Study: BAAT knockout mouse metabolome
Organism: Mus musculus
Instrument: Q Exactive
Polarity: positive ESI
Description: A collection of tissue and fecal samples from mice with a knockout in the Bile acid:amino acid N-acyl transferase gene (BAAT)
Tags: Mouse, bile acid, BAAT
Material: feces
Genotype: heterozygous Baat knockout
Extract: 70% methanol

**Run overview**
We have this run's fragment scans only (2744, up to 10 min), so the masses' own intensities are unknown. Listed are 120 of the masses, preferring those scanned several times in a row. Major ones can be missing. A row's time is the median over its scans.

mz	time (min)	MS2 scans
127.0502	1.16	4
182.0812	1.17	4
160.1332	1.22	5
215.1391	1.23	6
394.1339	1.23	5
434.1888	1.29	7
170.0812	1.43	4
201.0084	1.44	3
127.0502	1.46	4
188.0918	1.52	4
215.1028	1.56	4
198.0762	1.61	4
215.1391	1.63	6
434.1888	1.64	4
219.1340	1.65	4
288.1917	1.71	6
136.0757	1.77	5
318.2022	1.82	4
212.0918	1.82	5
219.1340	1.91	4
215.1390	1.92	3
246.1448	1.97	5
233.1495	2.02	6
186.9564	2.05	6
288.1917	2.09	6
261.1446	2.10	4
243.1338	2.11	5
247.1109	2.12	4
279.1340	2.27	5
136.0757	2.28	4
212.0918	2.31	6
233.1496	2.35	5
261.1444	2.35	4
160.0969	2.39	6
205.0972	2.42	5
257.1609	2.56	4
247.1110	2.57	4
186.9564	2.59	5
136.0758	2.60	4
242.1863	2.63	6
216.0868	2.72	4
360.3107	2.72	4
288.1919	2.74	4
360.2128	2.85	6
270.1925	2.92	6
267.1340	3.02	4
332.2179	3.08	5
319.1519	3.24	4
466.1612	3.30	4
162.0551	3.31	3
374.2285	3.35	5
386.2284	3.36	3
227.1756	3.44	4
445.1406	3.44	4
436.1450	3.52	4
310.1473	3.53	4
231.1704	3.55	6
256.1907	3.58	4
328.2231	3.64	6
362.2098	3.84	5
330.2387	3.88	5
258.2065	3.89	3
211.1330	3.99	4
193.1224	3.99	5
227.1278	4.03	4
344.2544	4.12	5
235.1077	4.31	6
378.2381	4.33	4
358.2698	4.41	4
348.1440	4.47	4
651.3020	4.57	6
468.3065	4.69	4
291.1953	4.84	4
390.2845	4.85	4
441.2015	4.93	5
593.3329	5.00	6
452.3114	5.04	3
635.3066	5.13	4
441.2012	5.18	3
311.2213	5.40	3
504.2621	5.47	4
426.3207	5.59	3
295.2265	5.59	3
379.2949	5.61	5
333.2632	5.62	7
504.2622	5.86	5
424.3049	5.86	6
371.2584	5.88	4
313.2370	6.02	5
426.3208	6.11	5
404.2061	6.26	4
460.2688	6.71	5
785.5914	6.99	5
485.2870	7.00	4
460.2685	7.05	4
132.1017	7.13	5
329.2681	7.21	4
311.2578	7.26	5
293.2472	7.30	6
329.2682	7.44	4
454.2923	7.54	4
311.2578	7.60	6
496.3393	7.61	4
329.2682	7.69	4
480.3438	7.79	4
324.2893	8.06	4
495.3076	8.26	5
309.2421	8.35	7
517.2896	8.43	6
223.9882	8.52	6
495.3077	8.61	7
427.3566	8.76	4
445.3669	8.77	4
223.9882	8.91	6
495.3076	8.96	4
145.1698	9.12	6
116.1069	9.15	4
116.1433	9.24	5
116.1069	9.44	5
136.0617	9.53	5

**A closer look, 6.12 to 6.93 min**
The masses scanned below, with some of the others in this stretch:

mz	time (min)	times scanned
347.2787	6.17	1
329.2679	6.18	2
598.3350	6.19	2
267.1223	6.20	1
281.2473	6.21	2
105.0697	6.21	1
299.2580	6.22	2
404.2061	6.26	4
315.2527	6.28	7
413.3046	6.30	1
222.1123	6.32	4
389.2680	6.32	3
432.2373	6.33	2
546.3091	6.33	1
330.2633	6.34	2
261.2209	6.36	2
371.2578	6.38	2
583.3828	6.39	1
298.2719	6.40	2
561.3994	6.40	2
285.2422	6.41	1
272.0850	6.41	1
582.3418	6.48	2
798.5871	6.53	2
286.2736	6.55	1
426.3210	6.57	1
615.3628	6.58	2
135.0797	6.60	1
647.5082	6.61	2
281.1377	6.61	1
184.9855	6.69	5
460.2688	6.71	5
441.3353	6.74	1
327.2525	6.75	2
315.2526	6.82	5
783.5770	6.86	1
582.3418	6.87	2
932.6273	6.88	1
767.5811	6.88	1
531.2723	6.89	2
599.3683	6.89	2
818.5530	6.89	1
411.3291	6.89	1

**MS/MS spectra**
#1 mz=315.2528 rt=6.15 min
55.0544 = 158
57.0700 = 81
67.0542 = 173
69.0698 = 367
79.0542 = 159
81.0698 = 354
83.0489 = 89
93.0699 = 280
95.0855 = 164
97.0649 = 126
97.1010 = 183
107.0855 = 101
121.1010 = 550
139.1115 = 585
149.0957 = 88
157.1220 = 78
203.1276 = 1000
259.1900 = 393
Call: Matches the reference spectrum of Dibutyl sebacate. Formula C18H34O4, ion [M+H]+, structure C(CCCCCCC(=O)OCCCC)CC(=O)OCCCC.
Peaks: 259.1900 = C14H27O4+ (piece *OC(=O)CCCCCCCCC(=O)OCCCC) | 203.1276 = C10H19O4+ | 157.1220 = C9H17O2+ (piece *CCCCC(=O)OCCCC) | 149.0957 = C10H13O+ | 139.1115 = C9H15O+ | 121.1010 = C9H13+ | 107.0855 = C8H11+ | 97.1010 = C7H13+ | 97.0649 = C6H9O+ | 95.0855 = C7H11+ | 93.0699 = C7H9+ | 83.0489 = C5H7O+ | 81.0698 = C6H9+ | 79.0542 = C6H7+ | 69.0698 = C5H9+ | 67.0542 = C5H7+ | 57.0700 = C4H9+ (piece *CCCC) | 55.0544 = C4H7+

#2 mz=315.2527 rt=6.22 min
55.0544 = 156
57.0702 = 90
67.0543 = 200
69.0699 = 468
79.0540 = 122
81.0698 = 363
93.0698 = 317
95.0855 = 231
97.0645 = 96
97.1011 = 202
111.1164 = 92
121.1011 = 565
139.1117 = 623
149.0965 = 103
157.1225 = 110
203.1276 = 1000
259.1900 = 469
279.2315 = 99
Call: Dibutyl sebacate, C18H34O4, [M+H]+, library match (level 2). SMILES CCCCOC(=O)CCCCCCCCC(=O)OCCCC.
Peaks: 259.1900 = C14H27O4+ (piece *OC(=O)CCCCCCCCC(=O)OCCCC) | 203.1276 = C10H19O4+ | 157.1225 = C9H17O2+ (piece *CCCCC(=O)OCCCC) | 149.0965 = C10H13O+ | 139.1117 = C9H15O+ | 121.1011 = C9H13+ | 111.1164 = C8H15+ | 97.1011 = C7H13+ | 97.0645 = C6H9O+ | 95.0855 = C7H11+ | 93.0698 = C7H9+ | 81.0698 = C6H9+ | 79.0540 = C6H7+ | 69.0699 = C5H9+ | 67.0543 = C5H7+ | 57.0702 = C4H9+ (piece *CCCC) | 55.0544 = C4H7+

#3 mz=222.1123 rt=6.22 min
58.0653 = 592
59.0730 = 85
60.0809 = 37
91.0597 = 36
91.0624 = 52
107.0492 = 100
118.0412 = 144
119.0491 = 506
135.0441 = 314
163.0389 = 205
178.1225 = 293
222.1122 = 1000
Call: Composition C12H16NO3+; not identified further.
Peaks: 222.1122 = C12H16NO3+ (precursor) | 178.1225 = C11H16NO+ (CO2 lost) | 163.0389 = C9H7O3+ (C3H9N lost) | 135.0441 = C8H7O2+ (C4H9NO lost) | 119.0491 = C8H7O+ | 118.0412 = C8H6O+• | 107.0492 = C7H7O+ | 60.0809 = C3H10N+ | 58.0653 = C3H8N+

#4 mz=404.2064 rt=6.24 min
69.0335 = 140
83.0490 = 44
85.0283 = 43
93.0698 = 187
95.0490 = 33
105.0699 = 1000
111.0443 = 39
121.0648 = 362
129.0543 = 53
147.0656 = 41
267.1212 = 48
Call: C22H30NO6+; most likely C22H26O6 as [M+NH4]+. No structure assigned.
Chance of each structure for C22H26O6 [M+NH4]+: 47% Cc1ccc(C2OC3COC(c4ccc(C)cc4)OC3C(C(O)CO)O2)cc1 | 9% Cc1ccc(C2OCC(C(O)C(O)C3COC(c4ccc(C)cc4)O3)O2)cc1 | 4% Cc1ccccc1C1OC2COC(c3ccccc3C)OC2C(C(O)CO)O1 | 3% Cc1ccc(C2OCC(C3OC(c4ccc(C)cc4)OC3C(O)CO)O2)cc1 | 37% other
Peaks: 147.0656 = C6H11O4+ | 129.0543 = C6H9O3+ | 121.0648 = C8H9O+ | 105.0699 = C8H9+ | 93.0698 = C7H9+ | 85.0283 = C4H5O2+ | 83.0490 = C5H7O+ | 69.0335 = C4H5O+

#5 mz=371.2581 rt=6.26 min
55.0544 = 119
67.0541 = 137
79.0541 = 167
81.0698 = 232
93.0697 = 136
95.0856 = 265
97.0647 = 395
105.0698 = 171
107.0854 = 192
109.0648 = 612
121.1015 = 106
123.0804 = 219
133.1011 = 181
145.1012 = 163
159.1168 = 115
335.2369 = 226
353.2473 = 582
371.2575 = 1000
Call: Level 3: related to the [M+H]+ ion of 4-Androsten-11beta-ol-3,17-dione, CC12CC(O)C3C(CC=C4CC(=O)CCC43C)C1CCC2=O, with +C5H8 (+68.0626 Da). So [M+H]+ of C24H34O3. The formula is firmer than the structure.
Peaks: 371.2575 = C24H35O3+ (precursor) | 159.1168 = C12H15+ | 145.1012 = C11H13+ | 133.1011 = C10H13+ | 123.0804 = C8H11O+ | 121.1015 = C9H13+ | 109.0648 = C7H9O+ | 107.0854 = C8H11+ | 105.0698 = C8H9+ | 97.0647 = C6H9O+ | 95.0856 = C7H11+ | 93.0697 = C7H9+ | 81.0698 = C6H9+ | 79.0541 = C6H7+ | 67.0541 = C5H7+ | 55.0544 = C4H7+

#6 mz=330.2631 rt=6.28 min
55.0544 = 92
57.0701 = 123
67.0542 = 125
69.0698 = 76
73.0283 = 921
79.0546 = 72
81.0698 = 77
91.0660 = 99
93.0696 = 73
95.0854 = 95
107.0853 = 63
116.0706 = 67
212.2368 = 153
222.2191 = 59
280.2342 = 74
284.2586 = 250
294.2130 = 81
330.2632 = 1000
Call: Composition C18H36NO4+; not identified further.
Peaks: 330.2632 = C18H36NO4+ (precursor) | 284.2586 = C17H34NO2+ (CH2O2 lost) | 212.2368 = C14H30N+ | 116.0706 = C5H10NO2+ | 107.0853 = C8H11+ | 95.0854 = C7H11+ | 93.0696 = C7H9+ | 81.0698 = C6H9+ | 79.0546 = C6H7+ | 73.0283 = C3H5O2+ | 69.0698 = C5H9+ | 67.0542 = C5H7+ | 57.0701 = C4H9+ | 55.0544 = C4H7+

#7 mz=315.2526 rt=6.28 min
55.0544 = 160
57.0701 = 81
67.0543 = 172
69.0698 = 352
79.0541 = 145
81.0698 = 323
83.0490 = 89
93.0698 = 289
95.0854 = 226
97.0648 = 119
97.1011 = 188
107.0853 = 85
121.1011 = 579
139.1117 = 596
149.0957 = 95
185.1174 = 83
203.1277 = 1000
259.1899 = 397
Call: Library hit: Dibutyl sebacate; C18H34O4; [M+H]+; CCCCOC(=O)CCCCCCCCC(=O)OCCCC.
Peaks: 259.1899 = C14H27O4+ (piece *OC(=O)CCCCCCCCC(=O)OCCCC) | 203.1277 = C10H19O4+ | 185.1174 = C10H17O3+ | 149.0957 = C10H13O+ | 139.1117 = C9H15O+ | 121.1011 = C9H13+ | 107.0853 = C8H11+ | 97.1011 = C7H13+ | 97.0648 = C6H9O+ | 95.0854 = C7H11+ | 93.0698 = C7H9+ | 83.0490 = C5H7O+ | 81.0698 = C6H9+ | 79.0541 = C6H7+ | 69.0698 = C5H9+ | 67.0543 = C5H7+ | 57.0701 = C4H9+ (piece *CCCC) | 55.0544 = C4H7+

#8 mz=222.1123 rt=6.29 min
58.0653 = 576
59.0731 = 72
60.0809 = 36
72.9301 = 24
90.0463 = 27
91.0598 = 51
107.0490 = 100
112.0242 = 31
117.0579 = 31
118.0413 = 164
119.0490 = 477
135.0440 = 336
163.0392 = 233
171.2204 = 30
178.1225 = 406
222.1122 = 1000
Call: Composition C12H16NO3+; not identified further.
Peaks: 222.1122 = C12H16NO3+ (precursor) | 178.1225 = C11H16NO+ (CO2 lost) | 163.0392 = C9H7O3+ (C3H9N lost) | 135.0440 = C8H7O2+ (C4H9NO lost) | 119.0490 = C8H7O+ | 118.0413 = C8H6O+• | 107.0490 = C7H7O+ | 60.0809 = C3H10N+ | 58.0653 = C3H8N+

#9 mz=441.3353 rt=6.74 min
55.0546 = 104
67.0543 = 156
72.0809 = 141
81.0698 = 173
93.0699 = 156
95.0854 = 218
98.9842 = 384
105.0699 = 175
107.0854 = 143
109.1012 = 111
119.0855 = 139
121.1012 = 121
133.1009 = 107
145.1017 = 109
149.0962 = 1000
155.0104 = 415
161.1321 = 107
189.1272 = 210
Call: Ion formula probably C29H45O3+.
Peaks: 189.1272 = C13H17O+ | 161.1321 = C12H17+ | 149.0962 = C10H13O+ | 145.1017 = C11H13+ | 133.1009 = C10H13+ | 121.1012 = C9H13+ | 119.0855 = C9H11+ | 109.1012 = C8H13+ | 107.0854 = C8H11+ | 105.0699 = C8H9+ | 95.0854 = C7H11+ | 93.0699 = C7H9+ | 81.0698 = C6H9+ | 67.0543 = C5H7+ | 55.0546 = C4H7+

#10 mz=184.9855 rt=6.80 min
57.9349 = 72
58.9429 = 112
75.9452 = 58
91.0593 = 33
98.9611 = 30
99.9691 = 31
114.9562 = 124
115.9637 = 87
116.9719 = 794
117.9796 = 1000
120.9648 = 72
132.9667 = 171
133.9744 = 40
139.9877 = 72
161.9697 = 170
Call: Reads as inorganic or metal-containing ion.

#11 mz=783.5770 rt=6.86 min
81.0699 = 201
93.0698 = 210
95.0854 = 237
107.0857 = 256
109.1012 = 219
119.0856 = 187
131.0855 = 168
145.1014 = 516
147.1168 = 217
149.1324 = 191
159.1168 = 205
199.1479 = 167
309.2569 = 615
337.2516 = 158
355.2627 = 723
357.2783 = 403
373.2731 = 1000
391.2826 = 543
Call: By mass alone: 159.1168 C12H15+, 149.1324 C11H17+, 147.1168 C11H15+, 145.1014 C11H13+, 131.0855 C10H11+, 119.0856 C9H11+, 109.1012 C8H13+, 107.0857 C8H11+, 95.0854 C7H11+, 93.0698 C7H9+, 81.0699 C6H9+. No formula scored well. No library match.

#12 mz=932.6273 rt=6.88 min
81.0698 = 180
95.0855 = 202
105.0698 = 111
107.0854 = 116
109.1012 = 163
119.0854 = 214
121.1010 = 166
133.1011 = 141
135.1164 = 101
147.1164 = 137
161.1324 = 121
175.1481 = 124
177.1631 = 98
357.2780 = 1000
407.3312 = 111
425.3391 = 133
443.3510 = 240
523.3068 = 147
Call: By mass alone: 161.1324 C12H17+, 147.1164 C11H15+, 135.1164 C10H15+, 133.1011 C10H13+, 121.1010 C9H13+, 119.0854 C9H11+, 109.1012 C8H13+, 107.0854 C8H11+, 105.0698 C8H9+, 95.0855 C7H11+, 81.0698 C6H9+. No formula scored well. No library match.

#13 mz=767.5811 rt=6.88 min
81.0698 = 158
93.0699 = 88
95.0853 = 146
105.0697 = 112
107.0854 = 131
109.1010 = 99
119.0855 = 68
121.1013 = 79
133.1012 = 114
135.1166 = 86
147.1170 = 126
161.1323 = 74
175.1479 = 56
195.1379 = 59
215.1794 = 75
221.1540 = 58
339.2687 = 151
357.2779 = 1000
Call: [M+H]+ of C48H78O7; a weak lead is CC(CCC(=O)OC1CCC2(C)C(CCC3C2CC(O)C2(C)C(C(C)CCC(=O)O)CCC32)C1)C1CCC2C3CCC4CC(O)CCC4(C)C3CC(O)C12C or something close to it.
Peaks: 357.2779 = C24H37O2+ | 339.2687 = C24H35O+ | 221.1540 = C14H21O2+ | 215.1794 = C16H23+ | 195.1379 = C12H19O2+ | 175.1479 = C13H19+ | 161.1323 = C12H17+ | 147.1170 = C11H15+ | 135.1166 = C10H15+ | 133.1012 = C10H13+ | 121.1013 = C9H13+ | 119.0855 = C9H11+ | 109.1010 = C8H13+ | 107.0854 = C8H11+ | 105.0697 = C8H9+ | 95.0853 = C7H11+ | 93.0699 = C7H9+ | 81.0698 = C6H9+

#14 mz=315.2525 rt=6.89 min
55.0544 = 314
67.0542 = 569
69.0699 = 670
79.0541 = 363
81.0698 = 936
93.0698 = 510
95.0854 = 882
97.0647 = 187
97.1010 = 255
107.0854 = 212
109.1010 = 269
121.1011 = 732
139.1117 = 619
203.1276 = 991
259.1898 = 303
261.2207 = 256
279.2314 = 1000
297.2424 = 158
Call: A weak lead: FA 18:1;O2, C18H34O4, [M+H]+.
Peaks: 297.2424 = C18H33O3+ (H2O lost) | 279.2314 = C18H31O2+ (2 H2O lost) | 261.2207 = C18H29O+ (3 H2O lost) | 259.1898 = C14H27O4+ (C4H8 lost) | 203.1276 = C10H19O4+ | 139.1117 = C9H15O+ | 121.1011 = C9H13+ | 109.1010 = C8H13+ | 107.0854 = C8H11+ | 97.1010 = C7H13+ | 97.0647 = C6H9O+ | 95.0854 = C7H11+ | 93.0698 = C7H9+ | 81.0698 = C6H9+ | 79.0541 = C6H7+ | 69.0699 = C5H9+ | 67.0542 = C5H7+ | 55.0544 = C4H7+

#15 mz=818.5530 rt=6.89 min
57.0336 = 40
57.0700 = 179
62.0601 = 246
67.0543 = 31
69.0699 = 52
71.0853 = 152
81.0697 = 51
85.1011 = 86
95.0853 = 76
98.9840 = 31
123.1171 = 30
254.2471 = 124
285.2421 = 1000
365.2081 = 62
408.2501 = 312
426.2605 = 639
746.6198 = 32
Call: By mass alone: 95.0853 C7H11+, 85.1011 C6H13+, 81.0697 C6H9+, 71.0853 C5H11+, 69.0699 C5H9+, 62.0601 C2H8NO+, 57.0700 C4H9+. No formula scored well. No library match.

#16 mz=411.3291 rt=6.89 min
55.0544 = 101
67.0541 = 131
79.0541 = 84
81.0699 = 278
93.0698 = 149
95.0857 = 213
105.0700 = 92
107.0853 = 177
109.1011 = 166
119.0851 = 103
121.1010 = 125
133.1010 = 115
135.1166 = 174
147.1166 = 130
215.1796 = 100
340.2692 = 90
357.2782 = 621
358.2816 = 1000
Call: Ion formula probably C24H44NO4+. The selected precursor is its M+1 isotope peak.

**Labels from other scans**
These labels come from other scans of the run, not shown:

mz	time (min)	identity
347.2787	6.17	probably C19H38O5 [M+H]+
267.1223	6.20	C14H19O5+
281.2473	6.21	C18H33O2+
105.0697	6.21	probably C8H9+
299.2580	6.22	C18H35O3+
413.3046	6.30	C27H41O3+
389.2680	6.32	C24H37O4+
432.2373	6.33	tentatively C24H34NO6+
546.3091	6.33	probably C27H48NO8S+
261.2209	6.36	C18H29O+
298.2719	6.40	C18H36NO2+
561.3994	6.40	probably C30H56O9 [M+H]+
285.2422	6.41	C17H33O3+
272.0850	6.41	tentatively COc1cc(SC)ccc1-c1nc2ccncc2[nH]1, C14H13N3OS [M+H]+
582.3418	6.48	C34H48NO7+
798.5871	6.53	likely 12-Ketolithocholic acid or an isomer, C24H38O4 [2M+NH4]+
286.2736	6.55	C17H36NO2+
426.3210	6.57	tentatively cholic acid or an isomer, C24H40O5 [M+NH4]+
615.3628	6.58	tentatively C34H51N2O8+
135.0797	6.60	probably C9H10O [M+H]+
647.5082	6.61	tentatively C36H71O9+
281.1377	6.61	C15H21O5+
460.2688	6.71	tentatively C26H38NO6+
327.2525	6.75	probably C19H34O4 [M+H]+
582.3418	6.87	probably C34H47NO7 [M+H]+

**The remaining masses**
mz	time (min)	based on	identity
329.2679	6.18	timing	probably [M+H-H2O]+ of the molecule that gives 347.2787 (C19H38O5)
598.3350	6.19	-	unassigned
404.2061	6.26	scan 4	probably C22H26O6 [M+NH4]+
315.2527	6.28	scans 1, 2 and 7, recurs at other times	putatively Dibutyl sebacate, C18H34O4 [M+H]+, usually a lab contaminant (perhaps background, or a peak's tail)
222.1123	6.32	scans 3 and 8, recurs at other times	C12H16NO3+ (perhaps background, or a peak's tail)
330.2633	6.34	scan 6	C18H36NO4+
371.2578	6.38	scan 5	probably C24H34O3 [M+H]+
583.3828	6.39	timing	probably [M+Na]+ of the molecule that gives 561.3994 (C30H56O9)
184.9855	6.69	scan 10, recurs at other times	probably an inorganic or metal-containing ion (perhaps background, or a peak's tail)
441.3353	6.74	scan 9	tentatively C29H45O3+
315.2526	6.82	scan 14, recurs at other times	tentatively FA 18:1;O2, C18H34O4 [M+H]+ (perhaps background, or a peak's tail)
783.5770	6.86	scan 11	unassigned
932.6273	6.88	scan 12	unassigned
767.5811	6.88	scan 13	tentatively CC(CCC(=O)OC1CCC2(C)C(CCC3C2CC(O)C2(C)C(C(C)CCC(=O)O)CCC32)C1)C1CCC2C3CCC4CC(O)CCC4(C)C3CC(O)C12C or an isomer, C48H78O7 [M+H]+
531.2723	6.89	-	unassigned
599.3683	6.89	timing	probably [M+NH4]+ of the molecule that gives 582.3418 (C34H47NO7)
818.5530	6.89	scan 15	unassigned
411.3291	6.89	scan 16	perhaps an isotope peak of C24H44NO4+

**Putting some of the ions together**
- At 6.17 min, 2 masses probably come from one molecule, C19H38O5: 347.2787 [M+H]+ and 329.2679 [M+H-H2O]+.
- At 6.40 min, 2 masses probably come from one molecule, C30H56O9: 561.3994 [M+H]+ and 583.3828 [M+Na]+.
- At 6.87 min, 2 masses probably come from one molecule, C34H47NO7: 582.3418 [M+H]+ and 599.3683 [M+NH4]+.